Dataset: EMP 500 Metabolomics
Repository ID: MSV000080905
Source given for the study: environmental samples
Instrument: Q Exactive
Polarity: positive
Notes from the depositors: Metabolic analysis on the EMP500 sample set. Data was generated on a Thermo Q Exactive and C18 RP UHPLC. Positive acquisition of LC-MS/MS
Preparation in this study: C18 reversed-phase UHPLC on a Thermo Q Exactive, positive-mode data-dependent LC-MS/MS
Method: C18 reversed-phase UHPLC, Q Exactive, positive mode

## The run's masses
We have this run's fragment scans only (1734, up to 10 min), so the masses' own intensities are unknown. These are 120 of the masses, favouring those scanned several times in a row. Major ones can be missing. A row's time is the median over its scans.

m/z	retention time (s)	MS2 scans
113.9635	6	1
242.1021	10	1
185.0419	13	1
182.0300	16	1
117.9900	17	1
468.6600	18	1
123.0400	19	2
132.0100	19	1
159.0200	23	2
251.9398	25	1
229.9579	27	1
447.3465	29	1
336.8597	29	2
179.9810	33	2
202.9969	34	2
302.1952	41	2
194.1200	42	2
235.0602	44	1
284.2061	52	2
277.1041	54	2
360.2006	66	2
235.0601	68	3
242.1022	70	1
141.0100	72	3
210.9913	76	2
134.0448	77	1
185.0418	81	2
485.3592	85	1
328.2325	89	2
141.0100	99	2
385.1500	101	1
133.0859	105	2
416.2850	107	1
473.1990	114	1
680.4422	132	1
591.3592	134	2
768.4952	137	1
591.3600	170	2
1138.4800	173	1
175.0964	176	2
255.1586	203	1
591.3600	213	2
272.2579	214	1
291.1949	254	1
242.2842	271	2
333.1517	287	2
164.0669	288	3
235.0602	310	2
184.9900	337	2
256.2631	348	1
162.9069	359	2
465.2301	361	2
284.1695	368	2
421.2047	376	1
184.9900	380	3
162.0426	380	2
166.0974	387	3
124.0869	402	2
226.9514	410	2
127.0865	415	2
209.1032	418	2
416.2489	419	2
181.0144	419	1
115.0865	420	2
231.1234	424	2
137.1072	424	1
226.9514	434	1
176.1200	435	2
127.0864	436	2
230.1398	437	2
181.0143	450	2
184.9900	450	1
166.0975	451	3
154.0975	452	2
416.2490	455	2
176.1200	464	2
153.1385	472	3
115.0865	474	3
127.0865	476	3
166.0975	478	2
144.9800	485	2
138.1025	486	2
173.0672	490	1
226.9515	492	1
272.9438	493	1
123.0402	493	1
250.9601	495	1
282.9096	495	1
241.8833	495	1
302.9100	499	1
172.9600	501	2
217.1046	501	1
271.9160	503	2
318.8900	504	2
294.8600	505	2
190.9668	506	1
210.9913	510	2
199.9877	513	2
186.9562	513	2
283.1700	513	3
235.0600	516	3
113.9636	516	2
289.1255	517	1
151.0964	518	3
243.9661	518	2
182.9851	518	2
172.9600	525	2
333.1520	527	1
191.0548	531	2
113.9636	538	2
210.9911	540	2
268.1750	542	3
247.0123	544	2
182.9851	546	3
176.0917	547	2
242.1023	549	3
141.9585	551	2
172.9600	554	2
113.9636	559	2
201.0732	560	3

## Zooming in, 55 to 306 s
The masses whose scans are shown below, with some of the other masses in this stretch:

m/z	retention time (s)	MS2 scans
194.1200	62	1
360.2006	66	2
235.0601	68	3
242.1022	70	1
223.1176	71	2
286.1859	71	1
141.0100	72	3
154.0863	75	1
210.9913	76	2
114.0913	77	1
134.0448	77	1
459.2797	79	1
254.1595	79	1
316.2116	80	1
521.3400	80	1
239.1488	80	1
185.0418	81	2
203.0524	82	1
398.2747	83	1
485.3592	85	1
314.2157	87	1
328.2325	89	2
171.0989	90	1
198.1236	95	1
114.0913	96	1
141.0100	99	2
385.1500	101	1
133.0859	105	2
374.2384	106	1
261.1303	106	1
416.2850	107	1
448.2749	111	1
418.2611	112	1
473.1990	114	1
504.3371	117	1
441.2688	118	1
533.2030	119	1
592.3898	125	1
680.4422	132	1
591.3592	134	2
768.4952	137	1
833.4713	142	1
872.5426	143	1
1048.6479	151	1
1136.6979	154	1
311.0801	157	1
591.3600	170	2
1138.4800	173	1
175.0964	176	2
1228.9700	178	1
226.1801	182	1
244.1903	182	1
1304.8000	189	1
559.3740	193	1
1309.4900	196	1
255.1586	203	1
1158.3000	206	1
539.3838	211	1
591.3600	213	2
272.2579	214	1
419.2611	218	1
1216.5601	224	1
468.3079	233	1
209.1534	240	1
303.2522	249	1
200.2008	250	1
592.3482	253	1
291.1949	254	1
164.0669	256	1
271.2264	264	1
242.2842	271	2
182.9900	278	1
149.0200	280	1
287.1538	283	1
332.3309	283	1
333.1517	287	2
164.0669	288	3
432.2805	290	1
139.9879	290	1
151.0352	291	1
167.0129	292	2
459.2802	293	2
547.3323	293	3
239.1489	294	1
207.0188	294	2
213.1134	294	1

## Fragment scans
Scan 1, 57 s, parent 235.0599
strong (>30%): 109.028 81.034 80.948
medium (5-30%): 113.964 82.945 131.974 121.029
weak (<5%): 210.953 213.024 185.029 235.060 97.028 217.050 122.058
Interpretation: Tentatively Cirsiumaldehyde, O=Cc1ccc(COCc2ccc(C=O)o2)o1 or a related isomer (C12H10O5, [M+H]+). Confidence 0.67.
Fragment ions: 81.034: C5H5O+ | 109.028: C6H5O2+ | 121.029: C7H5O2+ | 235.060: precursor
Ranked candidates for C12H10O5 [M+H]+: Cirsiumaldehyde, O=Cc1ccc(COCc2ccc(C=O)o2)o1: 0.37 | 3-[(2-formylfuran-3-yl)methoxymethyl]furan-2-carbaldehyde, O=Cc1occc1COCc1ccoc1C=O: 0.03 | not listed: 0.60

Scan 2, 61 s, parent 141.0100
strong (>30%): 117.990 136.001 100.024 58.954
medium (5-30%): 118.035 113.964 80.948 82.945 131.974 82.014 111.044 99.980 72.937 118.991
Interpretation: No formula scored well. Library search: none.

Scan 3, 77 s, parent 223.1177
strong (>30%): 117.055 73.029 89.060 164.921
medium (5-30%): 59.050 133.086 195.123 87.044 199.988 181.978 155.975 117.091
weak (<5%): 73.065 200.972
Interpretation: [M+H]+ of C9H18O6, probably 2-[2-[2-(2-hydroxyethoxy)ethoxy]ethoxy]ethyl formate, O=COCCOCCOCCOCCO. Confidence 0.71.
Fragment ions: 59.050: C3H7O+ | 73.029: C3H5O2+ | 73.065: C4H9O+ | 87.044: C4H7O2+ | 89.060: C4H9O2+ | 117.055: C5H9O3+ | 117.091: C6H13O2+ | 195.123: C8H19O5+ loss of CO
Ranked candidates for C9H18O6 [M+H]+: 2-[2-[2-(2-hydroxyethoxy)ethoxy]ethoxy]ethyl formate, O=COCCOCCOCCOCCO: 0.71 | not listed: 0.29

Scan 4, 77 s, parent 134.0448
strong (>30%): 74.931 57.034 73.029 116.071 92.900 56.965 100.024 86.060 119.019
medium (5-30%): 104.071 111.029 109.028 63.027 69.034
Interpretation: The ion is C4H8NO4+. A better scan would help confirm this. Much of the strong signal is not assigned to this ion.

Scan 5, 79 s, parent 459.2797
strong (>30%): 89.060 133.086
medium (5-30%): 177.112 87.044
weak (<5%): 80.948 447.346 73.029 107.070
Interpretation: [M+H]+ of C20H42O11; best candidate, uncertain: decaethylene glycol, OCCOCCOCCOCCOCCOCCOCCOCCOCCOCCO. Confidence 0.67. Likely class: Organooxygen compounds.
Fragment ions: 87.044: C4H7O2+ | 89.060: C4H9O2+
Ranked candidates for C20H42O11 [M+H]+: decaethylene glycol, OCCOCCOCCOCCOCCOCCOCCOCCOCCOCCO: 0.67 | not listed: 0.33

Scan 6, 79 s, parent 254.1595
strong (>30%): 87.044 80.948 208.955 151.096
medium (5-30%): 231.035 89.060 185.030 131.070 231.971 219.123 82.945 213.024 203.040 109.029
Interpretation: Likely formula C10H20O6 ([M+NH4]+, ion C10H24NO6+). Much of the strong signal is not assigned to this ion.

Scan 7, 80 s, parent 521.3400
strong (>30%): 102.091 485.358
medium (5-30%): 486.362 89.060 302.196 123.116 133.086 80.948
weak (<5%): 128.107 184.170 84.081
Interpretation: Low-mass fragments fit 123.116 C9H15+, 102.091 C5H12NO+, 89.060 C4H9O2+. No formula scored well. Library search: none.

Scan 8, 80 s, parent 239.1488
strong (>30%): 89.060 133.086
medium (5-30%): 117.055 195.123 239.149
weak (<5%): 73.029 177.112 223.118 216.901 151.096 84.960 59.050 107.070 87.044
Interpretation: [M+H]+ of C10H22O6, probably pentaethylene glycol, OCCOCCOCCOCCOCCO. Confidence 0.78. Likely class: Organooxygen compounds.
Fragment ions: 89.060: C4H9O2+ | 117.055: C5H9O3+ | 195.123: C8H19O5+ loss of C2H4O | 239.149: precursor
Ranked candidates for C10H22O6 [M+H]+: pentaethylene glycol, OCCOCCOCCOCCOCCO: 0.78 | not listed: 0.22

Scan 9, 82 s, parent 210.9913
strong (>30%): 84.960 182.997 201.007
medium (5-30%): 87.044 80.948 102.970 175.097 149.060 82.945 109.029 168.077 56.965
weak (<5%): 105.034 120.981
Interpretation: Losses from the precursor: CO to 182.997. Low-mass fragments fit 87.044 C4H7O2+. No formula scored well. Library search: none.

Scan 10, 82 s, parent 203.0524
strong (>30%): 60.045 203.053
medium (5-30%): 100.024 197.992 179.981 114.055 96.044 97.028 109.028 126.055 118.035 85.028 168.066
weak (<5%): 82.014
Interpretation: The ion is C6H12NaO6+. This ion alone may not settle the call. Much of the strong signal is not assigned to this ion.

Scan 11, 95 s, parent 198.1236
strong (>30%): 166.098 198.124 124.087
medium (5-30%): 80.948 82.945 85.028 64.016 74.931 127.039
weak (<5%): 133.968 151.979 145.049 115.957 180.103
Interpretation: Likely formula C9H15N3O2 ([M+H]+, ion C9H16N3O2+). Confidence 0.81.
Fragment ions: 85.028: C4H5O2+ | 124.087: C6H10N3+ loss of C3H6O2 | 166.098: C8H12N3O+ loss of CH4O | 198.124: precursor

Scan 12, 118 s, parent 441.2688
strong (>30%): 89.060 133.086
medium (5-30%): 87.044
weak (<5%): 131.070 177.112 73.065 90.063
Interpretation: The ion is C20H41O10+. Confidence 1.00.
Fragment ions: 87.044: C4H7O2+ | 89.060: C4H9O2+ | 131.070: C6H11O3+
Ranked candidates: decaethylene glycol, OCCOCCOCCOCCOCCOCCOCCOCCOCCOCCO as [M+H-H2O]+: 0.20 | CCOCCOCCOCCOCCOCCOCCOCCOCCC(=O)OC as [M+H]+: 0.10 | C=COCCOCCOCCOCCOCCOCCOCCOCCOCCO as [M+H]+ (in silico): 0.07 | 1,4,7,10,13,16,19,22,25,28-decaoxacyclotriacontane, C1COCCOCCOCCOCCOCCOCCOCCOCCOCCO1 as [M+H]+: 0.05 | not listed: 0.58

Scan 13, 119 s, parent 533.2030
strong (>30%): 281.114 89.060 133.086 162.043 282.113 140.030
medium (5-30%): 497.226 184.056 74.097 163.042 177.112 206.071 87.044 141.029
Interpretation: Losses from the precursor: HCl to 497.226. Low-mass fragments fit 141.029 C5H5N2O3+, 89.060 C4H9O2+, 87.044 C4H7O2+, 74.097 C4H12N+. Possible markers: 89.060 (polyethylene glycol unit). No formula scored well. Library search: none.

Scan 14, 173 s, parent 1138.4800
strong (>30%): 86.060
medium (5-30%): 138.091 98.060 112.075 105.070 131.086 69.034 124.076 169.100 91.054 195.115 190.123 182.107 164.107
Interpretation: Low-mass fragments fit 164.107 C10H14NO+, 138.091 C8H12NO+, 131.086 C10H11+, 124.076 C7H10NO+, 112.075 C6H10NO+, 105.070 C8H9+, 98.060 C5H8NO+, 91.054 C7H7+, 86.060 C4H8NO+, 69.034 C4H5O+. No formula scored well. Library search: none.

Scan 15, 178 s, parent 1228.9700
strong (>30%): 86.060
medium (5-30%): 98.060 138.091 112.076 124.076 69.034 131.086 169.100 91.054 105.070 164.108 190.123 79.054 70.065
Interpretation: Low-mass fragments fit 164.108 C10H14NO+, 138.091 C8H12NO+, 131.086 C10H11+, 124.076 C7H10NO+, 112.076 C6H10NO+, 105.070 C8H9+, 98.060 C5H8NO+, 91.054 C7H7+, 86.060 C4H8NO+, 79.054 C6H7+, 70.065 C4H8N+, 69.034 C4H5O+. No formula scored well. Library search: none.

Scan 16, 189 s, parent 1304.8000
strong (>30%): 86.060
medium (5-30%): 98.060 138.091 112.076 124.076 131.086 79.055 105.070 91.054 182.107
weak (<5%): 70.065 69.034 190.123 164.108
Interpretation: Low-mass fragments fit 138.091 C8H12NO+, 131.086 C10H11+, 124.076 C7H10NO+, 112.076 C6H10NO+, 105.070 C8H9+, 98.060 C5H8NO+, 91.054 C7H7+, 86.060 C4H8NO+, 79.055 C6H7+. No formula scored well. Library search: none.

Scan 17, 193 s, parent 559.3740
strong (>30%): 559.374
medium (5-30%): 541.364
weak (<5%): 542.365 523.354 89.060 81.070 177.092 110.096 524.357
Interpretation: Ion formula probably C32H51N2O6+. Confidence 0.57.
Fragment ions: 81.070: C6H9+ | 523.354: C32H47N2O4+ loss of 2 H2O | 541.364: C32H49N2O5+ loss of H2O | 559.374: precursor
Ranked candidates for C32H50N2O6 [M+H]+: CC1CC(C)CC(C)C(O)C(C#N)=CC=CCC(C2CCCC2C(=O)N2CCOCC2)OC(=O)CC(O)C(C)C1: 0.12 | CC1(C)CC(C(CC(=O)O)NC(=O)CON=C2C=C3CCC4C(CCC5(C)C4CCC5(C)O)C3(C)CC2)CCO1: 0.04 | not listed: 0.84

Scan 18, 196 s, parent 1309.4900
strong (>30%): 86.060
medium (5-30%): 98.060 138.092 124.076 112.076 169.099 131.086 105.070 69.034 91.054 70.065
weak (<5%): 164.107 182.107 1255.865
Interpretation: Low-mass fragments fit 138.092 C8H12NO+, 131.086 C10H11+, 124.076 C7H10NO+, 112.076 C6H10NO+, 105.070 C8H9+, 98.060 C5H8NO+, 91.054 C7H7+, 86.060 C4H8NO+, 70.065 C4H8N+, 69.034 C4H5O+. No formula scored well. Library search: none.

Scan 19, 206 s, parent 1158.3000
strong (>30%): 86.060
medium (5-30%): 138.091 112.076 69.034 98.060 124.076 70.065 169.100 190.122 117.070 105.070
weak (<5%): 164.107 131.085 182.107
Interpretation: Low-mass fragments fit 138.091 C8H12NO+, 124.076 C7H10NO+, 117.070 C9H9+, 112.076 C6H10NO+, 105.070 C8H9+, 98.060 C5H8NO+, 86.060 C4H8NO+, 70.065 C4H8N+, 69.034 C4H5O+. No formula scored well. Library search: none.

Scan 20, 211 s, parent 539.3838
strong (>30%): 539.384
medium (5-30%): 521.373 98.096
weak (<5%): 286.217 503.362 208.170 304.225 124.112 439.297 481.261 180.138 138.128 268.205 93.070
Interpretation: Likely formula C33H50N2O4 ([M+H]+, ion C33H51N2O4+). Confidence 0.71.
Fragment ions: 93.070: C7H9+ | 98.096: C6H12N+ | 124.112: C8H14N+ | 138.128: C9H16N+ | 180.138: C11H18NO+ | 208.170: C13H22NO+ | 268.205: C19H26N+ | 286.217: C19H28NO+ | 439.297: C27H39N2O3+ | 503.362: C33H47N2O2+ loss of 2 H2O | 521.373: C33H49N2O3+ loss of H2O | 539.384: precursor

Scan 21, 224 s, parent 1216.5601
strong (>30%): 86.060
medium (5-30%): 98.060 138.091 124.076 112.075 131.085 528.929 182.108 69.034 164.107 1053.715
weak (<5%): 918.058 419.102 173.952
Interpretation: Low-mass fragments fit 164.107 C10H14NO+, 138.091 C8H12NO+, 131.085 C10H11+, 124.076 C7H10NO+, 112.075 C6H10NO+, 98.060 C5H8NO+, 86.060 C4H8NO+, 69.034 C4H5O+. No formula scored well. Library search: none.

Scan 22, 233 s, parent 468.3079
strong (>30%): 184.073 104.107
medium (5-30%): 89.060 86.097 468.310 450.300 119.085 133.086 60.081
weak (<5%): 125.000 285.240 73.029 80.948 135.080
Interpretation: Level 3: LPC 14:0 | C22H46NO7P | [M+H]+.
Fragment ions: 60.081: C3H10N+ | 86.097: C5H12N+ | 89.060: C4H9O2+ | 104.107: C5H14NO+ | 119.085: C9H11+ | 184.073: C5H15NO4P+ | 468.310: precursor

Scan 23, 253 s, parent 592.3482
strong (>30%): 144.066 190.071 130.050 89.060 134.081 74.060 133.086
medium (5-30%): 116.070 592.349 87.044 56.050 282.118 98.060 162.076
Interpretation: Candidate ion formulas, none certain: C32H50NO9+ 0.76. Under C32H50NO9+: assigned ions: 282.118 C10H20NO8+, 190.071 C7H12NO5+, 162.076 C6H12NO4+, 87.044 C4H7O2+. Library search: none.

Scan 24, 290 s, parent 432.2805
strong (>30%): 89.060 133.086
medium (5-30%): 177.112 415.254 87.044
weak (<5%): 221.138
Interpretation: [M+NH4]+ of C18H38O10, probably Nonaethylene glycol, OCCOCCOCCOCCOCCOCCOCCOCCOCCO. Confidence 0.88. Likely class: Organooxygen compounds.
Fragment ions: 87.044: C4H7O2+ | 89.060: C4H9O2+ | 415.254: C18H39O10+ loss of NH3
Ranked candidates for C18H38O10 [M+NH4]+: Nonaethylene glycol, OCCOCCOCCOCCOCCOCCOCCOCCOCCO: 0.88 | not listed: 0.12

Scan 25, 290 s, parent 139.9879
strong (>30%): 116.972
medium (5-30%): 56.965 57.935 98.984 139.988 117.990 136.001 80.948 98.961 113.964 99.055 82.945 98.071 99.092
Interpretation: Reads as inorganic or metal-containing ion. Confidence 0.80.

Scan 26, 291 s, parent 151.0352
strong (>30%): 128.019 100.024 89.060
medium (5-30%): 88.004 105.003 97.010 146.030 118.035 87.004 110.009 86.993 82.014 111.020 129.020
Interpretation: Likely magnesium adduct ion: MgC5H7N2O2+. A better scan would help confirm this. Confidence 0.80.

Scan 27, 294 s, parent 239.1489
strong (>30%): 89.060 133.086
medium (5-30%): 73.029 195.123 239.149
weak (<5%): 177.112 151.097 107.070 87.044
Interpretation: [M+H]+ of C10H22O6, probably pentaethylene glycol, OCCOCCOCCOCCOCCO. Confidence 0.88. Likely class: Organooxygen compounds.
Fragment ions: 73.029: C3H5O2+ | 89.060: C4H9O2+ | 195.123: C8H19O5+ loss of C2H4O | 239.149: precursor
Ranked candidates for C10H22O6 [M+H]+: pentaethylene glycol, OCCOCCOCCOCCOCCO: 0.88 | not listed: 0.12

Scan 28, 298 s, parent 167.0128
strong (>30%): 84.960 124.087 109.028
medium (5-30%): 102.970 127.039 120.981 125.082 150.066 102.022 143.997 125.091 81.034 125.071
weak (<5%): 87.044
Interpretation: Reads as inorganic or metal-containing ion. Confidence 0.80.

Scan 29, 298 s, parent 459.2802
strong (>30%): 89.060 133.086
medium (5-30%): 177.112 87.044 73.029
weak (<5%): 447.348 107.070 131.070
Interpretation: [M+H]+ of C20H42O11; best candidate, uncertain: decaethylene glycol, OCCOCCOCCOCCOCCOCCOCCOCCOCCOCCO. Confidence 0.67.
Fragment ions: 73.029: C3H5O2+ | 87.044: C4H7O2+ | 89.060: C4H9O2+
Ranked candidates for C20H42O11 [M+H]+: decaethylene glycol, OCCOCCOCCOCCOCCOCCOCCOCCOCCOCCO: 0.67 | not listed: 0.33

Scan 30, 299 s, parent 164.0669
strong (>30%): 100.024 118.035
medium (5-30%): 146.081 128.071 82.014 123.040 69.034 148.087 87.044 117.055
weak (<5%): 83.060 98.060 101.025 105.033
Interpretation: Low-mass fragments fit 128.071 C6H10NO2+, 117.055 C5H9O3+, 87.044 C4H7O2+, 69.034 C4H5O+. No formula scored well. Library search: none.

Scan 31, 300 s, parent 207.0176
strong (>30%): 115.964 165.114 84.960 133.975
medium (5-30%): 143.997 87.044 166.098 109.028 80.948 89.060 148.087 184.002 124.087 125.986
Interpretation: Low-mass fragments fit 87.044 C4H7O2+. No formula scored well. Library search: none.

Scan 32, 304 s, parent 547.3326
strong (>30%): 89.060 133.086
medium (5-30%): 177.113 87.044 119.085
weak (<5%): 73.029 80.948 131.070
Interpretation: [M+H]+ of C24H50O13, probably dodecaethylene glycol, OCCOCCOCCOCCOCCOCCOCCOCCOCCOCCOCCOCCO. Confidence 0.84. Likely class: Organooxygen compounds.
Fragment ions: 73.029: C3H5O2+ | 87.044: C4H7O2+ | 89.060: C4H9O2+ | 119.085: C9H11+
Ranked candidates for C24H50O13 [M+H]+: dodecaethylene glycol, OCCOCCOCCOCCOCCOCCOCCOCCOCCOCCOCCOCCO: 0.84 | not listed: 0.16

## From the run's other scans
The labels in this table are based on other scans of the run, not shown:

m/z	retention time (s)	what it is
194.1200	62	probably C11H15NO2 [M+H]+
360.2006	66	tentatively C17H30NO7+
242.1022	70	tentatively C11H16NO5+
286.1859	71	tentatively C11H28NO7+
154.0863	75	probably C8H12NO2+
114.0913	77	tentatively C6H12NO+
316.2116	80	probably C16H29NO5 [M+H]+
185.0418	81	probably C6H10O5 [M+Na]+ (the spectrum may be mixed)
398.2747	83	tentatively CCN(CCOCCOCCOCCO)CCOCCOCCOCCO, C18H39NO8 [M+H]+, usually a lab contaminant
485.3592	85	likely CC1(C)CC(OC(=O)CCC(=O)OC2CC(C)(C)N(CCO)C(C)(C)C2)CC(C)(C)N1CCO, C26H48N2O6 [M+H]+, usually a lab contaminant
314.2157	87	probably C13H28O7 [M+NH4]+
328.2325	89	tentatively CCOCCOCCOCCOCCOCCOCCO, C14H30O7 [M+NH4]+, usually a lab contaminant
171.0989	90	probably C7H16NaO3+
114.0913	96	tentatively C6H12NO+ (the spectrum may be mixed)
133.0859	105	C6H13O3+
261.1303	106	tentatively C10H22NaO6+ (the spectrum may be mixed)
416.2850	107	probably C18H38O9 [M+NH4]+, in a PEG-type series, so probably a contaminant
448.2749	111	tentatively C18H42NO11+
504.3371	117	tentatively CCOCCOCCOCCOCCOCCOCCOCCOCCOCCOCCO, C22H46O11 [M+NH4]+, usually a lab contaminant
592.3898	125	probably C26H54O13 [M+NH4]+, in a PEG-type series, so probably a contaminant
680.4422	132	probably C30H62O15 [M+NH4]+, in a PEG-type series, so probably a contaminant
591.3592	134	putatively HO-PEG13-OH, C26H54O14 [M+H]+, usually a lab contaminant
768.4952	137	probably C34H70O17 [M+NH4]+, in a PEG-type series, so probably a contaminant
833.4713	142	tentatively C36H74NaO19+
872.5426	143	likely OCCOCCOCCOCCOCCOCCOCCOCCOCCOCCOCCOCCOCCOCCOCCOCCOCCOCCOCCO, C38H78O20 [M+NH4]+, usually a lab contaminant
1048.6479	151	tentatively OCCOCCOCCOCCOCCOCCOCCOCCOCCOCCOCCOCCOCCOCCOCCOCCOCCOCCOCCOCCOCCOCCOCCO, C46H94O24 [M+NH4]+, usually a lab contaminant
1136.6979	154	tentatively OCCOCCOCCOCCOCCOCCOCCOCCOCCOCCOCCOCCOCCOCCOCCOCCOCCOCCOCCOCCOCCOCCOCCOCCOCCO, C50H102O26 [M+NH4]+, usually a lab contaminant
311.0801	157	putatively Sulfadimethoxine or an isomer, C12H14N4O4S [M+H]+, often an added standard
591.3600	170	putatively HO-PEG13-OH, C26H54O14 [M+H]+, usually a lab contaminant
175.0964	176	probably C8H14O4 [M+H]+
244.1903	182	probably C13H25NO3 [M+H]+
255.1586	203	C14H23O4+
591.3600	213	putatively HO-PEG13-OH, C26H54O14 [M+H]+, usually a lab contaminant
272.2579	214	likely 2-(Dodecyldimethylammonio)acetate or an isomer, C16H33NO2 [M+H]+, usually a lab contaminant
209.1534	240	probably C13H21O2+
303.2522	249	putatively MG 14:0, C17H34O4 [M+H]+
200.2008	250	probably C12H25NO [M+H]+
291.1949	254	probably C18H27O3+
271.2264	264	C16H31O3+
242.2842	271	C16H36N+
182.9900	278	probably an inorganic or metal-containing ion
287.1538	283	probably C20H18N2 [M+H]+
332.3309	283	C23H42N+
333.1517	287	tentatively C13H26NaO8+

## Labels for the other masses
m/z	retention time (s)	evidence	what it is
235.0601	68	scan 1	tentatively Cirsiumaldehyde or an isomer, C12H10O5 [M+H]+
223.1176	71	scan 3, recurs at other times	likely 2-[2-[2-(2-hydroxyethoxy)ethoxy]ethoxy]ethyl formate, C9H18O6 [M+H]+, usually a lab contaminant (perhaps background, or a peak's tail)
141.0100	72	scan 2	unlabelled
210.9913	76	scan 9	unlabelled
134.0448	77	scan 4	probably C4H8NO4+ (the spectrum may be mixed)
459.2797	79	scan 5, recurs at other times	tentatively decaethylene glycol, C20H42O11 [M+H]+, usually a lab contaminant (perhaps background, or a peak's tail)
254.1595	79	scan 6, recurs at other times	probably C10H20O6 [M+NH4]+ (the spectrum may be mixed) (perhaps background, or a peak's tail)
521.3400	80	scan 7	unlabelled
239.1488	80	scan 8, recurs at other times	likely pentaethylene glycol, C10H22O6 [M+H]+, usually a lab contaminant (perhaps background, or a peak's tail)
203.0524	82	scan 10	probably C6H12NaO6+ (the spectrum may be mixed)
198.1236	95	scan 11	probably C9H15N3O2 [M+H]+
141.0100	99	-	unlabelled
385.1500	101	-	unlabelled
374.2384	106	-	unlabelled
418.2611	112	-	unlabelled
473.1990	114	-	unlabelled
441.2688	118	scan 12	C20H41O10+
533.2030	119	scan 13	unlabelled
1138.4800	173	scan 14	unlabelled
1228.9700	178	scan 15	unlabelled
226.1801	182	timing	probably [M+H-H2O]+ of the molecule that gives 244.1903 (C13H25NO3)
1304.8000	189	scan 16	unlabelled
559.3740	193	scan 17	tentatively C32H51N2O6+
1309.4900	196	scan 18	unlabelled
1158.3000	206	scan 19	unlabelled
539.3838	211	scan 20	probably C33H50N2O4 [M+H]+
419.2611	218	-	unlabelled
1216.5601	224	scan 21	unlabelled
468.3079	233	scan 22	LPC 14:0, C22H46NO7P [M+H]+
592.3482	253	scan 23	unlabelled
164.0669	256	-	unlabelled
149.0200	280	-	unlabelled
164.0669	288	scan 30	unlabelled
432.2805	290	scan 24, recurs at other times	likely Nonaethylene glycol, C18H38O10 [M+NH4]+, usually a lab contaminant (perhaps background, or a peak's tail)
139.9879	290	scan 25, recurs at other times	probably an inorganic or metal-containing ion (perhaps background, or a peak's tail)
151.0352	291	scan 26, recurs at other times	probably a magnesium adduct ion (perhaps background, or a peak's tail)
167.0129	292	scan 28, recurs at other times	probably an inorganic or metal-containing ion (perhaps background, or a peak's tail)
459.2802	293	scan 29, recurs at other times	tentatively decaethylene glycol, C20H42O11 [M+H]+, usually a lab contaminant (perhaps background, or a peak's tail)
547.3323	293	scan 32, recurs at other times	likely dodecaethylene glycol, C24H50O13 [M+H]+, usually a lab contaminant (perhaps background, or a peak's tail)
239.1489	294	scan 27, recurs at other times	likely pentaethylene glycol, C10H22O6 [M+H]+, usually a lab contaminant (perhaps background, or a peak's tail)
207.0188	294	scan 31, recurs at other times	unlabelled (perhaps background, or a peak's tail)
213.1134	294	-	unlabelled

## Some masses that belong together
- At 182 s, 2 masses probably come from one molecule, C13H25NO3: 244.1903 [M+H]+ and 226.1801 [M+H-H2O]+.